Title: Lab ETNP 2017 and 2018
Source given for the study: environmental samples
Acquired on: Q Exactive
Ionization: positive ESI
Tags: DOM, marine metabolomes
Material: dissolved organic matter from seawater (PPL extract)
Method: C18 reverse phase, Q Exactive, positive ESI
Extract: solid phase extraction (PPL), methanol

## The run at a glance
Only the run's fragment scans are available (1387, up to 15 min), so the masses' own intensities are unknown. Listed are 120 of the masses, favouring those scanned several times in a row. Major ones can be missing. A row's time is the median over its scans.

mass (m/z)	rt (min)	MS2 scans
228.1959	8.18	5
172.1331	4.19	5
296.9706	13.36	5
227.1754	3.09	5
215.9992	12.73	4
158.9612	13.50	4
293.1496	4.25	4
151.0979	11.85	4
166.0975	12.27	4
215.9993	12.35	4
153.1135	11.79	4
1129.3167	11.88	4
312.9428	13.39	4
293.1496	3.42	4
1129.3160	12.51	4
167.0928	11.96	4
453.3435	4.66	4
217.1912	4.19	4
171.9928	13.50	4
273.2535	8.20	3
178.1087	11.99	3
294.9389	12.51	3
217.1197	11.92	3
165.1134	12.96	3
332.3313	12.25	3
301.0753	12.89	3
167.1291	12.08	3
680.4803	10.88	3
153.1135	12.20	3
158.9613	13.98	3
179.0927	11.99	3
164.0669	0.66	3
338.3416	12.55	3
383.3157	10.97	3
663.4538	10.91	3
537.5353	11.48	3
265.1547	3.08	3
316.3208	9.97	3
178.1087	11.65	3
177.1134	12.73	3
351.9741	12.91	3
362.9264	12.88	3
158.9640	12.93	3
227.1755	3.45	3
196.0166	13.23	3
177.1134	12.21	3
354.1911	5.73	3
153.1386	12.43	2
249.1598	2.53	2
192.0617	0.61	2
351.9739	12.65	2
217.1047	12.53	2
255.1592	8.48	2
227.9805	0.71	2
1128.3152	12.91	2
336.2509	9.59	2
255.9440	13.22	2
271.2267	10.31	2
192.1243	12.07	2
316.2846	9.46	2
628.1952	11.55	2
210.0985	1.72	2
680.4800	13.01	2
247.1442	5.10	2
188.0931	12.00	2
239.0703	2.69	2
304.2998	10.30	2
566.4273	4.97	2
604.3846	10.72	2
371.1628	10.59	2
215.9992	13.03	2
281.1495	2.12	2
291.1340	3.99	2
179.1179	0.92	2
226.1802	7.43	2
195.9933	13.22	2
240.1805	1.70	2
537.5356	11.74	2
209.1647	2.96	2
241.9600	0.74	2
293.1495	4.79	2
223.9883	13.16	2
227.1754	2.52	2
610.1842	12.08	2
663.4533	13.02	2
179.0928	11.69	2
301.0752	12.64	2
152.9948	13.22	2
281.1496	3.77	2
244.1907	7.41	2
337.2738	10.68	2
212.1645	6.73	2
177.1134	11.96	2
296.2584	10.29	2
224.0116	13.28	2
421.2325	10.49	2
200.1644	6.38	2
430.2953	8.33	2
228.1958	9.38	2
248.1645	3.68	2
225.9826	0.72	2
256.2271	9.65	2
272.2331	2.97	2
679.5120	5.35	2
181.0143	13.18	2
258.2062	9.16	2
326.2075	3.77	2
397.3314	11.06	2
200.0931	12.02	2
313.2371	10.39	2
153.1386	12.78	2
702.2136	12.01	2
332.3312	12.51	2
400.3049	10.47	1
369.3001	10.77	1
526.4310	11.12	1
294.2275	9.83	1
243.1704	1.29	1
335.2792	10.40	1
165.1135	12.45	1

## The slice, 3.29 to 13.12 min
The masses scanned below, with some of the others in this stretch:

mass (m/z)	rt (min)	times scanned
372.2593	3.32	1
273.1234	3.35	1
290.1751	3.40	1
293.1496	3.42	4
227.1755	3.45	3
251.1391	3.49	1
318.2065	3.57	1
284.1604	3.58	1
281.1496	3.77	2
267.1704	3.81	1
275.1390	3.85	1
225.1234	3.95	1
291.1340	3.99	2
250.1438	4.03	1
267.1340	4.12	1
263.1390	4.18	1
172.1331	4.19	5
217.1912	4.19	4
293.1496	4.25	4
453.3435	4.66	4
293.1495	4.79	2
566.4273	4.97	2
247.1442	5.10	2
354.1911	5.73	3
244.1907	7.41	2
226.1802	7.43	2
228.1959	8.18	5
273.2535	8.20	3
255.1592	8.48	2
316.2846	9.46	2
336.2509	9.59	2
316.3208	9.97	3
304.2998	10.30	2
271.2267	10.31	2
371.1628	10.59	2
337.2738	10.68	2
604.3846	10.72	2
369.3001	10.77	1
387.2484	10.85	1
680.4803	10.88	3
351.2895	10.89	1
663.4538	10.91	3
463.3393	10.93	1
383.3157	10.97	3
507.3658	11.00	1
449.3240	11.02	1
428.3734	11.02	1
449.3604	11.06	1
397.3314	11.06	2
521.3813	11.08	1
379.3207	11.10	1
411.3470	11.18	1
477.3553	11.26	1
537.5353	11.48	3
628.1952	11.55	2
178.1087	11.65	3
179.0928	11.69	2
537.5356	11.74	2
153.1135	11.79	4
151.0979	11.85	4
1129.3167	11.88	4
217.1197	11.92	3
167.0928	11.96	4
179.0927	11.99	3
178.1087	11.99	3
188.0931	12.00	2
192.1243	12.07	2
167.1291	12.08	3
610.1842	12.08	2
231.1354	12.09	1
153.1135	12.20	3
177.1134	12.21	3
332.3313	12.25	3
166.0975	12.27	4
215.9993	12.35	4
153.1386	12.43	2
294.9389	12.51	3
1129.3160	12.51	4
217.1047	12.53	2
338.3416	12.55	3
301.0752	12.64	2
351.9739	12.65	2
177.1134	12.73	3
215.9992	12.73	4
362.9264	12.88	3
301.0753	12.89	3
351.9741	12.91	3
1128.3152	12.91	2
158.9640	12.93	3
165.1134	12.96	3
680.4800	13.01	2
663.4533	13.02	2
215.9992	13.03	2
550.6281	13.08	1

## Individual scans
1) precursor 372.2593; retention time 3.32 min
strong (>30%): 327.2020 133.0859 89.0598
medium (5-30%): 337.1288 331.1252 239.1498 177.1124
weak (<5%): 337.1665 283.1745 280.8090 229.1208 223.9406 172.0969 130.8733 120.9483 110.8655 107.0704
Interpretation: Likely formula C16H34O8 ([M+NH4]+, ion C16H38NO8+).
Fragment ions:
- 327.2020: C14H31O8+ (C2H7N lost)
- 283.1745: C12H27O7+ (C4H11NO lost)
- 239.1498: C10H23O6+ (C6H15NO2 lost)
- 177.1124: C8H17O4+
- 172.0969: C8H14NO3+
- 133.0859: C6H13O3+
- 107.0704: C4H11O3+
- 89.0598: C4H9O2+
Structure candidates for C16H34O8 [M+NH4]+, most likely first:
- CCOCCOCCOCCOCCOCCOCCOCCO (0.20)
- none of these (0.80)

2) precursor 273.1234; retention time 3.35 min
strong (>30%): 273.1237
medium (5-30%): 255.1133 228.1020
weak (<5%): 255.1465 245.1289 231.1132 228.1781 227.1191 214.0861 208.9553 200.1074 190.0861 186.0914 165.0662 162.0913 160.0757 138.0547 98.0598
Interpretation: Ion formula C15H17N2O3+; adduct and structure open.
Fragment ions:
- 273.1237: C15H17N2O3+ (precursor)
- 255.1133: C15H15N2O2+ (H2O lost)
- 245.1289: C14H17N2O2+ (CO lost)
- 231.1132: C13H15N2O2+ (C2H2O lost)
- 228.1020: C14H14NO2+ (CH3NO lost)
- 214.0861: C13H12NO2+ (C2H5NO lost)
- 200.1074: C13H14NO+ (C2H3NO2 lost)
- 190.0861: C11H12NO2+ (C4H5NO lost)
- 186.0914: C12H12NO+ (C3H5NO2 lost)
- 165.0662: C8H9N2O2+ (C7H8O lost)
- 162.0913: C10H12NO+ (C5H5NO2 lost)
- 160.0757: C10H10NO+ (C5H7NO2 lost)
- 138.0547: C7H8NO2+ (C8H9NO lost)
- 98.0598: C5H8NO+ (C10H9NO2 lost)

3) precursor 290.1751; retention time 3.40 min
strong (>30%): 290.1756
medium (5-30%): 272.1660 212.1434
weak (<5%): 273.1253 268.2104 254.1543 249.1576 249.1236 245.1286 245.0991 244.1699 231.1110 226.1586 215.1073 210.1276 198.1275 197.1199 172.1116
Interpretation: Ion formula C17H24NO3+; adduct and structure open.
Fragment ions:
- 290.1756: C17H24NO3+ (precursor)
- 254.1543: C17H20NO+ (2 H2O lost)
- 244.1699: C16H22NO+ (CH2O2 lost)
- 226.1586: C16H20N+ (CH2O2 + H2O lost)
- 215.1073: C14H15O2+ (C3H9NO lost)
- 212.1434: C15H18N+ (C2H6O3 lost)
- 210.1276: C15H16N+
- 198.1275: C14H16N+ (C3H8O3 lost)
- 197.1199: C14H15N+•
- 172.1116: C12H14N+ (C5H10O3 lost)

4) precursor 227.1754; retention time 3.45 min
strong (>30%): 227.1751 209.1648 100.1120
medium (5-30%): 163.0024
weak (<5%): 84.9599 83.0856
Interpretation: Ion formula C12H23N2O2+; adduct and structure open.
Fragment ions:
- 227.1751: C12H23N2O2+ (precursor)
- 209.1648: C12H21N2O+ (H2O lost)
- 100.1120: C6H14N+ (C6H9NO2 lost)

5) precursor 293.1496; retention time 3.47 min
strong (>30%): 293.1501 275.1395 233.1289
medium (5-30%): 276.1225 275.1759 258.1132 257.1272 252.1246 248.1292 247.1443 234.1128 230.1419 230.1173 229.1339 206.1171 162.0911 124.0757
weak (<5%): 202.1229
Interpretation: Ion formula C15H21N2O4+; adduct and structure open.
Fragment ions:
- 293.1501: C15H21N2O4+ (precursor)
- 276.1225: C15H18NO4+ (NH3 lost)
- 275.1395: C15H19N2O3+ (H2O lost)
- 258.1132: C15H16NO3+ (H2O + NH3 lost)
- 248.1292: C14H18NO3+ (CH3NO lost)
- 247.1443: C14H19N2O2+ (CH2O2 lost)
- 234.1128: C13H16NO3+ (C2H5NO lost)
- 233.1289: C13H17N2O2+ (C2H4O2 lost)
- 230.1419: C14H18N2O+•
- 230.1173: C14H16NO2+ (CH5NO2 lost)
- 229.1339: C14H17N2O+ (CH2O2 + H2O lost)
- 206.1171: C12H16NO2+ (C3H5NO2 lost)
- 202.1229: C13H16NO+ (C2H5NO3 lost)
- 162.0911: C10H12NO+ (C5H9NO3 lost)
- 124.0757: C7H10NO+ (C8H11NO3 lost)

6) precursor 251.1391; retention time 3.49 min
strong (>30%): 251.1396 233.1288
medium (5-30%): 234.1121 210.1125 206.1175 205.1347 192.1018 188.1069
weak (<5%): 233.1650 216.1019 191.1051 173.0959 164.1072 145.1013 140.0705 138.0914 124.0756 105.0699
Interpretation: Ion formula C13H19N2O3+; adduct and structure open.
Fragment ions:
- 251.1396: C13H19N2O3+ (precursor)
- 234.1121: C13H16NO3+ (NH3 lost)
- 233.1288: C13H17N2O2+ (H2O lost)
- 216.1019: C13H14NO2+ (H2O + NH3 lost)
- 210.1125: C11H16NO3+ (C2H3N lost)
- 206.1175: C12H16NO2+ (CH3NO lost)
- 192.1018: C11H14NO2+ (C2H5NO lost)
- 188.1069: C12H14NO+ (CH5NO2 lost)
- 164.1072: C10H14NO+ (C3H5NO2 lost)
- 145.1013: C11H13+ (C2H6N2O3 lost)
- 140.0705: C7H10NO2+ (C6H9NO lost)
- 138.0914: C8H12NO+ (C5H7NO2 lost)
- 124.0756: C7H10NO+ (C6H9NO2 lost)

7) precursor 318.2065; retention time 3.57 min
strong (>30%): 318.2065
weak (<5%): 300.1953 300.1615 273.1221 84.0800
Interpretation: Ion formula C19H28NO3+; adduct and structure open.
Fragment ions:
- 318.2065: C19H28NO3+ (precursor)
- 300.1953: C19H26NO2+ (H2O lost)
- 84.0800: C5H10N+

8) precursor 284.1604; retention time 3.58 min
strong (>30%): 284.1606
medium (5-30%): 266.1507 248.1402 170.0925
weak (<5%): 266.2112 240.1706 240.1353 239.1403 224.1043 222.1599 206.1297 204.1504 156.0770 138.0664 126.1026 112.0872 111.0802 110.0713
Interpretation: Tentative composition C13H22N3O4+.
Fragment ions:
- 284.1606: C13H22N3O4+ (precursor)
- 266.1507: C13H20N3O3+ (H2O lost)
- 248.1402: C13H18N3O2+ (2 H2O lost)
- 240.1706: C12H22N3O2+ (CO2 lost)
- 240.1353: C11H18N3O3+ (C2H4O lost)
- 224.1043: C12H16O4+•
- 222.1599: C12H20N3O+ (CH2O3 lost)
- 206.1297: C11H16N3O+ (C2H6O3 lost)
- 204.1504: C12H18N3+ (CH4O4 lost)
- 170.0925: C7H12N3O2+ (C6H10O2 lost)
- 156.0770: C6H10N3O2+ (C7H12O2 lost)
- 138.0664: C6H8N3O+ (C7H14O3 lost)
- 126.1026: C6H12N3+ (C7H10O4 lost)
- 112.0872: C5H10N3+ (C8H12O4 lost)
- 111.0802: C7H11O+ (C6H11N3O3 lost)
- 110.0713: C5H8N3+ (C8H14O4 lost)

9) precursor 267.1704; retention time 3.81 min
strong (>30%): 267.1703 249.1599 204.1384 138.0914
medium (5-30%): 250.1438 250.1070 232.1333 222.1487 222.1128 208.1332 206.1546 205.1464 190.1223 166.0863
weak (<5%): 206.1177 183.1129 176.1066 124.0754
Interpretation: Ion formula C14H23N2O3+; adduct and structure open.
Fragment ions:
- 267.1703: C14H23N2O3+ (precursor)
- 250.1438: C14H20NO3+ (NH3 lost)
- 249.1599: C14H21N2O2+ (H2O lost)
- 232.1333: C14H18NO2+ (H2O + NH3 lost)
- 222.1487: C13H20NO2+ (CH3NO lost)
- 222.1128: C12H16NO3+ (C2H7N lost)
- 208.1332: C12H18NO2+ (C2H5NO lost)
- 206.1546: C13H20NO+ (CH3NO2 lost)
- 205.1464: C13H19NO+•
- 204.1384: C13H18NO+ (CH5NO2 lost)
- 190.1223: C12H16NO+ (C2H7NO2 lost)
- 183.1129: C9H15N2O2+ (C5H8O lost)
- 176.1066: C11H14NO+ (C3H9NO2 lost)
- 166.0863: C9H12NO2+ (C5H11NO lost)
- 138.0914: C8H12NO+ (C6H11NO2 lost)
- 124.0754: C7H10NO+ (C7H13NO2 lost)

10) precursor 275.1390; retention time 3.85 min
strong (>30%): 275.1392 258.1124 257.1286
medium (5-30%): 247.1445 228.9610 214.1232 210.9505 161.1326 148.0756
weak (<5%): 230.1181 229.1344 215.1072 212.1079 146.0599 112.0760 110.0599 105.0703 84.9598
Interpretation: Ion formula C15H19N2O3+; adduct and structure open.
Fragment ions:
- 275.1392: C15H19N2O3+ (precursor)
- 258.1124: C15H16NO3+ (NH3 lost)
- 257.1286: C15H17N2O2+ (H2O lost)
- 247.1445: C14H19N2O2+ (CO lost)
- 230.1181: C14H16NO2+ (CH3NO lost)
- 215.1072: C14H15O2+ (CH4N2O lost)
- 214.1232: C14H16NO+ (CH3NO2 lost)
- 212.1079: C14H14NO+ (CH5NO2 lost)
- 161.1326: C12H17+ (C3H2N2O3 lost)
- 148.0756: C9H10NO+ (C6H9NO2 lost)
- 146.0599: C9H8NO+ (C6H11NO2 lost)
- 112.0760: C6H10NO+ (C9H9NO2 lost)
- 110.0599: C6H8NO+ (C9H11NO2 lost)
- 105.0703: C8H9+ (C7H10N2O3 lost)

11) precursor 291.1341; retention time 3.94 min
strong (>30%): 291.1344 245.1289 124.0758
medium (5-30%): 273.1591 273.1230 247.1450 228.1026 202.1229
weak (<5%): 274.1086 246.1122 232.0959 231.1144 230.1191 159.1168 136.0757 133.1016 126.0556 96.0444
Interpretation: Ion formula C15H19N2O4+; adduct and structure open.
Fragment ions:
- 291.1344: C15H19N2O4+ (precursor)
- 273.1230: C15H17N2O3+ (H2O lost)
- 247.1450: C14H19N2O2+ (CO2 lost)
- 246.1122: C14H16NO3+ (CH3NO lost)
- 245.1289: C14H17N2O2+ (CH2O2 lost)
- 228.1026: C14H14NO2+ (CH5NO2 lost)
- 202.1229: C13H16NO+ (C2H3NO3 lost)
- 159.1168: C12H15+ (C3H4N2O4 lost)
- 136.0757: C8H10NO+ (C7H9NO3 lost)
- 133.1016: C10H13+ (C5H6N2O4 lost)
- 126.0556: C6H8NO2+ (C9H11NO2 lost)
- 124.0758: C7H10NO+ (C8H9NO3 lost)
- 96.0444: C5H6NO+ (C10H13NO3 lost)

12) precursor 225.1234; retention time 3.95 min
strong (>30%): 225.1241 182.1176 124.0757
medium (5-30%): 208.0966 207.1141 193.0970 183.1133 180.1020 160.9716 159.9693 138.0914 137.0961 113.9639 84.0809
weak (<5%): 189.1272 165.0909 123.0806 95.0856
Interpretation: Likely formula C11H16N2O3 ([M+H]+, ion C11H17N2O3+).
Fragment ions:
- 225.1241: C11H17N2O3+ (precursor)
- 208.0966: C11H14NO3+ (NH3 lost)
- 193.0970: C10H13N2O2+ (CH4O lost)
- 183.1133: C9H15N2O2+ (C2H2O lost)
- 182.1176: C10H16NO2+ (HNCO lost)
- 180.1020: C10H14NO2+ (CH3NO lost)
- 165.0909: C10H13O2+ (CH4N2O lost)
- 138.0914: C8H12NO+ (C3H5NO2 lost)
- 137.0961: C9H13O+ (C2H4N2O2 lost)
- 124.0757: C7H10NO+ (C4H7NO2 lost)
- 123.0806: C8H11O+ (C3H6N2O2 lost)
- 95.0856: C7H11+ (C4H6N2O3 lost)
- 84.0809: C5H10N+ (C6H7NO3 lost)
Structure candidates for C11H16N2O3 [M+H]+, most likely first:
- Butalbital, C=CCC1(CC(C)C)C(=O)NC(=O)NC1=O (0.08)
- 6-(2-oxopropyl)-1,3-diazaspiro[4.5]decane-2,4-dione, CC(=O)CC1CCCCC12NC(=O)NC2=O (0.04)
- none of these (0.88)

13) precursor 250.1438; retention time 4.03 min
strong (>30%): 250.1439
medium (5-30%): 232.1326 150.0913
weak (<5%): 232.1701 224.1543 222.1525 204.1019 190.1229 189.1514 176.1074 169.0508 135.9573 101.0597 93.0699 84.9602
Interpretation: Ion formula C14H20NO3+; adduct and structure open.
Fragment ions:
- 250.1439: C14H20NO3+ (precursor)
- 232.1326: C14H18NO2+ (H2O lost)
- 204.1019: C12H14NO2+ (C2H6O lost)
- 190.1229: C12H16NO+ (C2H4O2 lost)
- 176.1074: C11H14NO+ (C3H6O2 lost)
- 150.0913: C9H12NO+ (C5H8O2 lost)
- 101.0597: C5H9O2+ (C9H11NO lost)
- 93.0699: C7H9+ (C7H11NO3 lost)

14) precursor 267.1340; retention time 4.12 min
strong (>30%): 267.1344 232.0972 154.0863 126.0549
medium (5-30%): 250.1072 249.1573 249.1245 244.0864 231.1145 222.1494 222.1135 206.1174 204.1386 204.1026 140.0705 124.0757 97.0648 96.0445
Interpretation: Ion formula C13H19N2O4+; adduct and structure open.
Fragment ions:
- 267.1344: C13H19N2O4+ (precursor)
- 250.1072: C13H16NO4+ (NH3 lost)
- 249.1245: C13H17N2O3+ (H2O lost)
- 232.0972: C13H14NO3+ (H2O + NH3 lost)
- 222.1135: C12H16NO3+ (CH3NO lost)
- 206.1174: C12H16NO2+ (CH3NO2 lost)
- 204.1026: C12H14NO2+ (CH5NO2 lost)
- 154.0863: C8H12NO2+ (C5H7NO2 lost)
- 140.0705: C7H10NO2+ (C6H9NO2 lost)
- 126.0549: C6H8NO2+ (C7H11NO2 lost)
- 124.0757: C7H10NO+ (C6H9NO3 lost)
- 97.0648: C6H9O+ (C7H10N2O3 lost)
- 96.0445: C5H6NO+ (C8H13NO3 lost)

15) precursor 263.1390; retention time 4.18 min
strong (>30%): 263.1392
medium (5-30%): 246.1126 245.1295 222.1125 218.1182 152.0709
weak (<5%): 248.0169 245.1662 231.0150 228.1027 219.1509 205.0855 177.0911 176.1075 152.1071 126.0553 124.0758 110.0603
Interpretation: Ion formula C14H19N2O3+; adduct and structure open.
Fragment ions:
- 263.1392: C14H19N2O3+ (precursor)
- 246.1126: C14H16NO3+ (NH3 lost)
- 245.1295: C14H17N2O2+ (H2O lost)
- 228.1027: C14H14NO2+ (H2O + NH3 lost)
- 222.1125: C12H16NO3+ (C2H3N lost)
- 218.1182: C13H16NO2+ (CH3NO lost)
- 205.0855: C12H13O3+ (C2H6N2 lost)
- 177.0911: C11H13O2+ (C3H6N2O lost)
- 176.1075: C11H14NO+ (C3H5NO2 lost)
- 152.1071: C9H14NO+ (C5H5NO2 lost)
- 152.0709: C8H10NO2+ (C6H9NO lost)
- 126.0553: C6H8NO2+ (C8H11NO lost)
- 124.0758: C7H10NO+ (C7H9NO2 lost)
- 110.0603: C6H8NO+ (C8H11NO2 lost)

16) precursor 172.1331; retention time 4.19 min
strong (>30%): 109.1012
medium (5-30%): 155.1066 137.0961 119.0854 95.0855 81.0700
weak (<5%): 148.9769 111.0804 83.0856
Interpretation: Ion formula C9H18NO2+; adduct and structure open.
Fragment ions:
- 155.1066: C9H15O2+ (NH3 lost)
- 137.0961: C9H13O+ (H2O + NH3 lost)
- 119.0854: C9H11+ (2 H2O + NH3 lost)
- 111.0804: C7H11O+ (C2H7NO lost)
- 109.1012: C8H13+ (CH5NO2 lost)
- 95.0855: C7H11+ (C2H7NO2 lost)
- 83.0856: C6H11+ (C3H7NO2 lost)
- 81.0700: C6H9+ (C3H9NO2 lost)

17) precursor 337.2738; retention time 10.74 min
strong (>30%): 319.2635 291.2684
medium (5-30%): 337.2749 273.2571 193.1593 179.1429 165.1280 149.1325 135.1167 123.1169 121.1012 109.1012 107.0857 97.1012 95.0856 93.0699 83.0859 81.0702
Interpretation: Ion formula C21H37O3+; adduct and structure open.
Fragment ions:
- 337.2749: C21H37O3+ (precursor)
- 319.2635: C21H35O2+ (H2O lost)
- 291.2684: C20H35O+ (CH2O2 lost)
- 273.2571: C20H33+ (CH2O2 + H2O lost)
- 193.1593: C13H21O+ (C8H16O2 lost)
- 179.1429: C12H19O+ (C9H18O2 lost)
- 165.1280: C11H17O+ (C10H20O2 lost)
- 149.1325: C11H17+ (C10H20O3 lost)
- 135.1167: C10H15+
- 123.1169: C9H15+
- 121.1012: C9H13+
- 109.1012: C8H13+
- 107.0857: C8H11+
- 97.1012: C7H13+
- 95.0856: C7H11+
- 93.0699: C7H9+
- 83.0859: C6H11+
- 81.0702: C6H9+

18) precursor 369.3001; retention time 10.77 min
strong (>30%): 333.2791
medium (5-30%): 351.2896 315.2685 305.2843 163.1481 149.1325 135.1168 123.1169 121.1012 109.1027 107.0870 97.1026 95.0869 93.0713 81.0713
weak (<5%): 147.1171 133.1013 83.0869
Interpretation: Ion formula C22H41O4+; adduct and structure open.
Fragment ions:
- 351.2896: C22H39O3+ (H2O lost)
- 333.2791: C22H37O2+ (2 H2O lost)
- 315.2685: C22H35O+ (3 H2O lost)
- 305.2843: C21H37O+ (CH2O2 + H2O lost)
- 163.1481: C12H19+
- 149.1325: C11H17+
- 147.1171: C11H15+
- 135.1168: C10H15+
- 133.1013: C10H13+
- 123.1169: C9H15+
- 121.1012: C9H13+

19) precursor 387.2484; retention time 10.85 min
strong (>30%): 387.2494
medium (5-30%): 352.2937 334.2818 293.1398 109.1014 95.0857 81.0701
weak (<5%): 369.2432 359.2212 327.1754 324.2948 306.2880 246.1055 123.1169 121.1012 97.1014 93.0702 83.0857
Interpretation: By mass alone: 123.1169 C9H15+, 121.1012 C9H13+, 109.1014 C8H13+, 97.1014 C7H13+, 95.0857 C7H11+, 93.0702 C7H9+, 83.0857 C6H11+, 81.0701 C6H9+.

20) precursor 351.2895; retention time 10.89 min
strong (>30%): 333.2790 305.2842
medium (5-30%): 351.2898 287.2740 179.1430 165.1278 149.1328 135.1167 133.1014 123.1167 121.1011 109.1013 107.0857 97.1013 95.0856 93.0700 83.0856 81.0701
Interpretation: Ion formula C22H39O3+; adduct and structure open.
Fragment ions:
- 351.2898: C22H39O3+ (precursor)
- 333.2790: C22H37O2+ (H2O lost)
- 305.2842: C21H37O+ (CH2O2 lost)
- 287.2740: C21H35+ (CH2O2 + H2O lost)
- 179.1430: C12H19O+ (C10H20O2 lost)
- 165.1278: C11H17O+ (C11H22O2 lost)
- 149.1328: C11H17+
- 135.1167: C10H15+
- 133.1014: C10H13+
- 123.1167: C9H15+
- 121.1011: C9H13+
- 109.1013: C8H13+
- 107.0857: C8H11+
- 97.1013: C7H13+
- 95.0856: C7H11+
- 93.0700: C7H9+
- 83.0856: C6H11+
- 81.0701: C6H9+

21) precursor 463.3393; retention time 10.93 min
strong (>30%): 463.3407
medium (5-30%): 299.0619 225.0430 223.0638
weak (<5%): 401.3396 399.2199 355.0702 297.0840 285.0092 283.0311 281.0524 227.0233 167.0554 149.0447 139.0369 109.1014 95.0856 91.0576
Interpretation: Ion formula C26H48NaO5+; adduct and structure open. This ion alone may not settle the call.

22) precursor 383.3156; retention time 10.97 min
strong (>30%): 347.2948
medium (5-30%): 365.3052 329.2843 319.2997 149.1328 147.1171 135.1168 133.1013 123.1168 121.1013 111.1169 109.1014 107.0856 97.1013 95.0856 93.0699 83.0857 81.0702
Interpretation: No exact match. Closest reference: Nephromopsic acid, CCCCCCCCCCCCCC1OC(=O)C(C)C1C(=O)O ([M+H]+ 327.2530), shifted by +56.0626 (+C4H8). Ion C23H43O4+, neutral C23H42O4. The scaffold is a hypothesis.
Fragment ions:
- 365.3052: C23H41O3+ (H2O lost)
- 347.2948: C23H39O2+ (2 H2O lost)
- 329.2843: C23H37O+ (3 H2O lost)
- 319.2997: C22H39O+ (CH2O2 + H2O lost)
- 149.1328: C11H17+
- 147.1171: C11H15+
- 135.1168: C10H15+
- 133.1013: C10H13+
- 123.1168: C9H15+
- 121.1013: C9H13+
- 111.1169: C8H15+
- 109.1014: C8H13+
- 107.0856: C8H11+
- 97.1013: C7H13+
- 95.0856: C7H11+
- 93.0699: C7H9+
- 83.0857: C6H11+
- 81.0702: C6H9+

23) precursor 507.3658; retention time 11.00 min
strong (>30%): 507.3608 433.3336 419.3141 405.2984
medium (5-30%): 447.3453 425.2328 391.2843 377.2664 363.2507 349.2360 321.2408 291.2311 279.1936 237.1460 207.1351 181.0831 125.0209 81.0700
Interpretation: Mass differences fit C2H4O2 to 447.3453. By mass alone: 81.0700 C6H9+.

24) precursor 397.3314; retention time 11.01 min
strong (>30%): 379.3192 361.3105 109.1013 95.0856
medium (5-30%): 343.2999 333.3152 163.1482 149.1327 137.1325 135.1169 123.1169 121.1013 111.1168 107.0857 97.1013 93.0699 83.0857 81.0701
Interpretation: Ion formula C24H45O4+; adduct and structure open.
Fragment ions:
- 361.3105: C24H41O2+ (2 H2O lost)
- 343.2999: C24H39O+ (3 H2O lost)
- 333.3152: C23H41O+ (CH2O2 + H2O lost)
- 163.1482: C12H19+
- 149.1327: C11H17+
- 137.1325: C10H17+
- 135.1169: C10H15+
- 123.1169: C9H15+
- 121.1013: C9H13+
- 111.1168: C8H15+
- 109.1013: C8H13+
- 107.0857: C8H11+
- 97.1013: C7H13+
- 95.0856: C7H11+
- 93.0699: C7H9+
- 83.0857: C6H11+
- 81.0701: C6H9+

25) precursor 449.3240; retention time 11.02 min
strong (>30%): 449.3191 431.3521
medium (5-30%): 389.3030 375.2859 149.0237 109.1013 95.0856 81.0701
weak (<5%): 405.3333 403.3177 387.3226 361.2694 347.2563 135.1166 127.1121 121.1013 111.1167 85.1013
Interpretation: Mass differences fit CO2 to 405.3333, CH2O2 to 403.3177, C2H4O2 to 389.3030. By mass alone: 135.1166 C10H15+, 127.1121 C8H15O+, 121.1013 C9H13+, 111.1167 C8H15+, 109.1013 C8H13+, 95.0856 C7H11+, 85.1013 C6H13+, 81.0701 C6H9+.

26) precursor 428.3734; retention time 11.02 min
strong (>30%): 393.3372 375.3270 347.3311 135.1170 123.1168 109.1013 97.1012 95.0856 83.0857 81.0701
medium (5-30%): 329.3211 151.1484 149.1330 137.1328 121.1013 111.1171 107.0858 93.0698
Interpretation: Likely formula C25H46O4 ([M+NH4]+, ion C25H50NO4+).
Fragment ions:
- 393.3372: C25H45O3+ (H2O + NH3 lost)
- 375.3270: C25H43O2+ (2 H2O + NH3 lost)
- 347.3311: C24H43O+
- 329.3211: C24H41+
- 151.1484: C11H19+
- 149.1330: C11H17+
- 137.1328: C10H17+
- 135.1170: C10H15+
- 123.1168: C9H15+
- 121.1013: C9H13+
- 111.1171: C8H15+
- 109.1013: C8H13+
- 107.0858: C8H11+
- 97.1012: C7H13+
- 95.0856: C7H11+
- 93.0698: C7H9+
- 83.0857: C6H11+
- 81.0701: C6H9+

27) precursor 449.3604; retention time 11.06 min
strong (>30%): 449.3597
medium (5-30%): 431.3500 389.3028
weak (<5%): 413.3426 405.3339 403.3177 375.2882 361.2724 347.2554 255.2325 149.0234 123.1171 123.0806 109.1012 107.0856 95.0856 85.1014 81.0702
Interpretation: Mass differences fit H2O to 431.3500, C2H6O to 403.3177. By mass alone: 123.1171 C9H15+, 123.0806 C8H11O+, 109.1012 C8H13+, 107.0856 C8H11+, 95.0856 C7H11+, 85.1014 C6H13+, 81.0702 C6H9+. Candidate ion formulas, none certain: C26H50NaO4+ 0.49.

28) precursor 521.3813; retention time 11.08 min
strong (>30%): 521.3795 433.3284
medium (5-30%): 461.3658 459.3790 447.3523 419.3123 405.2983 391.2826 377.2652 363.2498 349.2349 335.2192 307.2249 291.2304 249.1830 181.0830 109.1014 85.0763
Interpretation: Tentative composition C29H54NaO6+.
Fragment ions:
- 521.3795: C29H54NaO6+ (precursor)
- 433.3284: C25H46NaO4+ (C4H8O2 lost)
- 419.3123: C24H44NaO4+ (C5H10O2 lost)
- 405.2983: C23H42NaO4+ (C6H12O2 lost)
- 391.2826: C22H40NaO4+ (C7H14O2 lost)
- 363.2498: C20H36NaO4+ (C9H18O2 lost)
- 349.2349: C19H34NaO4+ (C10H20O2 lost)
- 335.2192: C18H32NaO4+ (C11H22O2 lost)
- 307.2249: C17H32NaO3+
- 291.2304: C17H32NaO2+
- 249.1830: C14H26NaO2+
- 181.0830: C8H14NaO3+
- 109.1014: C8H13+

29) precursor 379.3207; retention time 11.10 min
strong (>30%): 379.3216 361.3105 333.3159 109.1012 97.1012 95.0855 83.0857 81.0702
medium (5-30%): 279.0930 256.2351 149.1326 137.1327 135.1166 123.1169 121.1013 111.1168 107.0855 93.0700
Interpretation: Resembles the [M+H]+ spectrum of FA 20:2 (m/z 309.2788); the precursor differs by +C4H6O. Formula C24H42O3, [M+H]+. The formula is firmer than the structure.
Fragment ions:
- 379.3216: C24H43O3+ (precursor)
- 361.3105: C24H41O2+ (H2O lost)
- 149.1326: C11H17+
- 137.1327: C10H17+
- 135.1166: C10H15+
- 123.1169: C9H15+
- 121.1013: C9H13+
- 111.1168: C8H15+
- 109.1012: C8H13+
- 107.0855: C8H11+
- 97.1012: C7H13+
- 95.0855: C7H11+
- 93.0700: C7H9+
- 83.0857: C6H11+
- 81.0702: C6H9+

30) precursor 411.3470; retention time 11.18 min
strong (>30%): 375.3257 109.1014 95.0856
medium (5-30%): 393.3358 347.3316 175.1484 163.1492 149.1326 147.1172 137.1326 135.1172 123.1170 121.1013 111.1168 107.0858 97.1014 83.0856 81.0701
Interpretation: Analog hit: Nephromopsic acid | CCCCCCCCCCCCCC1OC(=O)C(C)C1C(=O)O | [M+H]+ | delta +84.0939 | +C6H12. Formula C25H46O4, [M+H]+. The formula is firmer than the structure.
Fragment ions:
- 393.3358: C25H45O3+ (H2O lost)
- 375.3257: C25H43O2+ (2 H2O lost)
- 347.3316: C24H43O+ (CH2O2 + H2O lost)
- 175.1484: C13H19+
- 163.1492: C12H19+
- 147.1172: C11H15+
- 137.1326: C10H17+
- 135.1172: C10H15+
- 123.1170: C9H15+
- 121.1013: C9H13+
- 111.1168: C8H15+
- 109.1014: C8H13+
- 107.0858: C8H11+
- 97.1014: C7H13+
- 95.0856: C7H11+
- 83.0856: C6H11+
- 81.0701: C6H9+

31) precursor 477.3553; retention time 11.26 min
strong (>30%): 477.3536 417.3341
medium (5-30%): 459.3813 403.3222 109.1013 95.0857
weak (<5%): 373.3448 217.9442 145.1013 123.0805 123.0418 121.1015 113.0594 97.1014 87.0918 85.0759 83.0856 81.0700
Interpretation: Likely formula C27H50O5 ([M+Na]+, ion C27H50NaO5+). This ion alone may not settle the call.
Fragment ions:
- 477.3536: C27H50NaO5+ (precursor)
- 417.3341: C25H46NaO3+ (C2H4O2 lost)
- 373.3448: C24H46NaO+ (C3H4O4 lost)
- 145.1013: C11H13+
- 123.0805: C8H11O+
- 123.0418: C5H8NaO2+
- 121.1015: C9H13+
- 113.0594: C6H9O2+
- 109.1013: C8H13+
- 97.1014: C7H13+
- 95.0857: C7H11+
- 83.0856: C6H11+
- 81.0700: C6H9+

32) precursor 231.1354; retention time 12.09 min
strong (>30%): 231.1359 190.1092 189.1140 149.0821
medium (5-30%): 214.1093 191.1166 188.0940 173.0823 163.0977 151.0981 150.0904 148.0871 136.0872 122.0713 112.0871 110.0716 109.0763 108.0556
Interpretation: Ion formula C11H15N6+; adduct and structure open. This ion alone may not settle the call.
Fragment ions:
- 231.1359: C11H15N6+ (precursor)
- 214.1093: C11H12N5+ (NH3 lost)
- 191.1166: C9H13N5+•
- 190.1092: C9H12N5+ (C2H3N lost)
- 189.1140: C10H13N4+ (CH2N2 lost)
- 188.0940: C9H10N5+ (C2H5N lost)
- 173.0823: C9H9N4+ (C2H6N2 lost)
- 163.0977: C8H11N4+ (C3H4N2 lost)
- 151.0981: C7H11N4+ (C4H4N2 lost)
- 150.0904: C7H10N4+•
- 149.0821: C7H9N4+ (C4H6N2 lost)
- 148.0871: C8H10N3+ (C3H5N3 lost)
- 136.0872: C7H10N3+ (C4H5N3 lost)
- 122.0713: C6H8N3+ (C5H7N3 lost)
- 112.0871: C5H10N3+ (C6H5N3 lost)
- 110.0716: C5H8N3+ (C6H7N3 lost)
- 109.0763: C6H9N2+ (C5H6N4 lost)
- 108.0556: C5H6N3+ (C6H9N3 lost)

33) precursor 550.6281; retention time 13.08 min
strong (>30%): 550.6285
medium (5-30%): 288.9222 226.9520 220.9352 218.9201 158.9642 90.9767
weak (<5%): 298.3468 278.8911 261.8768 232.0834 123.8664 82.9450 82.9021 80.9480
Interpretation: Likely inorganic or metal-containing ion.

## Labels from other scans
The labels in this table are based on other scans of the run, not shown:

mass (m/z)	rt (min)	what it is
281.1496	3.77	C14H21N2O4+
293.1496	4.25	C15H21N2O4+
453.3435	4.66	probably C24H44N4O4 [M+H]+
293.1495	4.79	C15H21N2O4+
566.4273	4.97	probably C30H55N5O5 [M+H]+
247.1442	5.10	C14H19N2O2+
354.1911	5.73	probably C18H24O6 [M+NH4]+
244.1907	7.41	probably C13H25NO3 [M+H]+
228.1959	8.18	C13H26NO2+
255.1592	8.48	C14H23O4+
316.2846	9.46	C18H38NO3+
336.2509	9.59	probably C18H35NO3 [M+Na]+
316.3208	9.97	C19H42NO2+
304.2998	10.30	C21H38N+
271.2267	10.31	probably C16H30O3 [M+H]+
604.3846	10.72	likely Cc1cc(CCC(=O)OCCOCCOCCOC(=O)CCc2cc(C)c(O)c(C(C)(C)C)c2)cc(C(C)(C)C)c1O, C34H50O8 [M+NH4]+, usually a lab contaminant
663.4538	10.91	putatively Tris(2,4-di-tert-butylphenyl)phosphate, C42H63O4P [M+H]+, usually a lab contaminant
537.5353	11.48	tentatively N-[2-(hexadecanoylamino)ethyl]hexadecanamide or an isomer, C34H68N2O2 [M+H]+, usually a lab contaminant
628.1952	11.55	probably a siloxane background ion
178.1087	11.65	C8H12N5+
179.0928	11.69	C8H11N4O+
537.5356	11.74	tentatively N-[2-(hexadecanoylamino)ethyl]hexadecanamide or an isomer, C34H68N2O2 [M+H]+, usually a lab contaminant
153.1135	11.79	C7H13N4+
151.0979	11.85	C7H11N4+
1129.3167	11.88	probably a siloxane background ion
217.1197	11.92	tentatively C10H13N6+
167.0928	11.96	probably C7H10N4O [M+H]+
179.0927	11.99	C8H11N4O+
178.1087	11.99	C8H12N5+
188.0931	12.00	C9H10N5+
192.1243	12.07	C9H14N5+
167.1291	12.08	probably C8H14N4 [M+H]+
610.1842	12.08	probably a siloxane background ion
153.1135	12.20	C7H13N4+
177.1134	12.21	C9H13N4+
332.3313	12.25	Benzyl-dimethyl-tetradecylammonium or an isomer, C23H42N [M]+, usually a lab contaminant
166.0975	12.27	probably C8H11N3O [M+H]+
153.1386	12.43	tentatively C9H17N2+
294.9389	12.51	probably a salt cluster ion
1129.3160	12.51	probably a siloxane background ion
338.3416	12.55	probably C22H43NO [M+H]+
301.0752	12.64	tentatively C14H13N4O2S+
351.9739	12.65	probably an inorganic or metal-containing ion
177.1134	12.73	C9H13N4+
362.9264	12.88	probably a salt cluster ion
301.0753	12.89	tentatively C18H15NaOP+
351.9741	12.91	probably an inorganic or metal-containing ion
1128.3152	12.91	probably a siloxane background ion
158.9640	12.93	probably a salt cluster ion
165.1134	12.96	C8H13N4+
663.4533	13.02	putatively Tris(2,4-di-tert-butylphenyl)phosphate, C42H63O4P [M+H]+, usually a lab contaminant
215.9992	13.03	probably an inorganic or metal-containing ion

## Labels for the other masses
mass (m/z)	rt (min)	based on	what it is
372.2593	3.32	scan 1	probably C16H34O8 [M+NH4]+
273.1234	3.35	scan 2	C15H17N2O3+
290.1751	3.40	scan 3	C17H24NO3+
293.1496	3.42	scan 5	C15H21N2O4+
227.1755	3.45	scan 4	C12H23N2O2+
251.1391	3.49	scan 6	C13H19N2O3+
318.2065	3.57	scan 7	C19H28NO3+
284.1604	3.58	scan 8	tentatively C13H22N3O4+
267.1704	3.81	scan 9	C14H23N2O3+
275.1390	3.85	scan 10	C15H19N2O3+
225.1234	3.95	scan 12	probably C11H16N2O3 [M+H]+
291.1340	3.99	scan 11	C15H19N2O4+
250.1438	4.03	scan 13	C14H20NO3+
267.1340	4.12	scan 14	C13H19N2O4+
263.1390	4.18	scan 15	C14H19N2O3+
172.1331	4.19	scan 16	C9H18NO2+
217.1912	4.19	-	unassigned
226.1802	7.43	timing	probably [M+H-H2O]+ of the molecule that gives 244.1907 (C13H25NO3)
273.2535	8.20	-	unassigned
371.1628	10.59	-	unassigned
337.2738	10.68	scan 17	C21H37O3+
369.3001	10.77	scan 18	C22H41O4+
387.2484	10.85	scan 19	unassigned
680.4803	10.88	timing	probably [M+NH4]+ of the molecule that gives 663.4538 (putatively Tris(2,4-di-tert-butylphenyl)phosphate), usually a lab contaminant
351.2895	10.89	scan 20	C22H39O3+
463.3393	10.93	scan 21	probably C26H48NaO5+
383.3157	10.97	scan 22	probably C23H42O4 [M+H]+
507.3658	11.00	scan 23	unassigned
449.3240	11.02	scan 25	unassigned
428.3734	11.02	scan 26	probably C25H46O4 [M+NH4]+
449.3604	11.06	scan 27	unassigned
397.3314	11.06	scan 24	C24H45O4+
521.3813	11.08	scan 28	tentatively C29H54NaO6+
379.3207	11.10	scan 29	probably C24H42O3 [M+H]+
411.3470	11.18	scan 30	probably C25H46O4 [M+H]+
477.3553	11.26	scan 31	probably C27H50O5 [M+Na]+
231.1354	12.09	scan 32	probably C11H15N6+
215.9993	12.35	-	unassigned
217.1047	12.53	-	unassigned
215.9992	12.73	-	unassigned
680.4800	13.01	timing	probably [M+NH4]+ of the molecule that gives 663.4533 (putatively Tris(2,4-di-tert-butylphenyl)phosphate), usually a lab contaminant
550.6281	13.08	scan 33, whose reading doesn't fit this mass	unassigned

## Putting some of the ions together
- At 7.41 min, 2 masses probably come from one molecule, C13H25NO3: 244.1907 [M+H]+ and 226.1802 [M+H-H2O]+.
- At 10.91 min, 2 masses probably come from one molecule, putatively Tris(2,4-di-tert-butylphenyl)phosphate (C42H63O4P), usually a lab contaminant: 663.4538 [M+H]+ and 680.4803 [M+NH4]+.
- At 13.02 min, 2 masses probably come from one molecule, putatively Tris(2,4-di-tert-butylphenyl)phosphate (C42H63O4P), usually a lab contaminant: 663.4533 [M+H]+ and 680.4800 [M+NH4]+.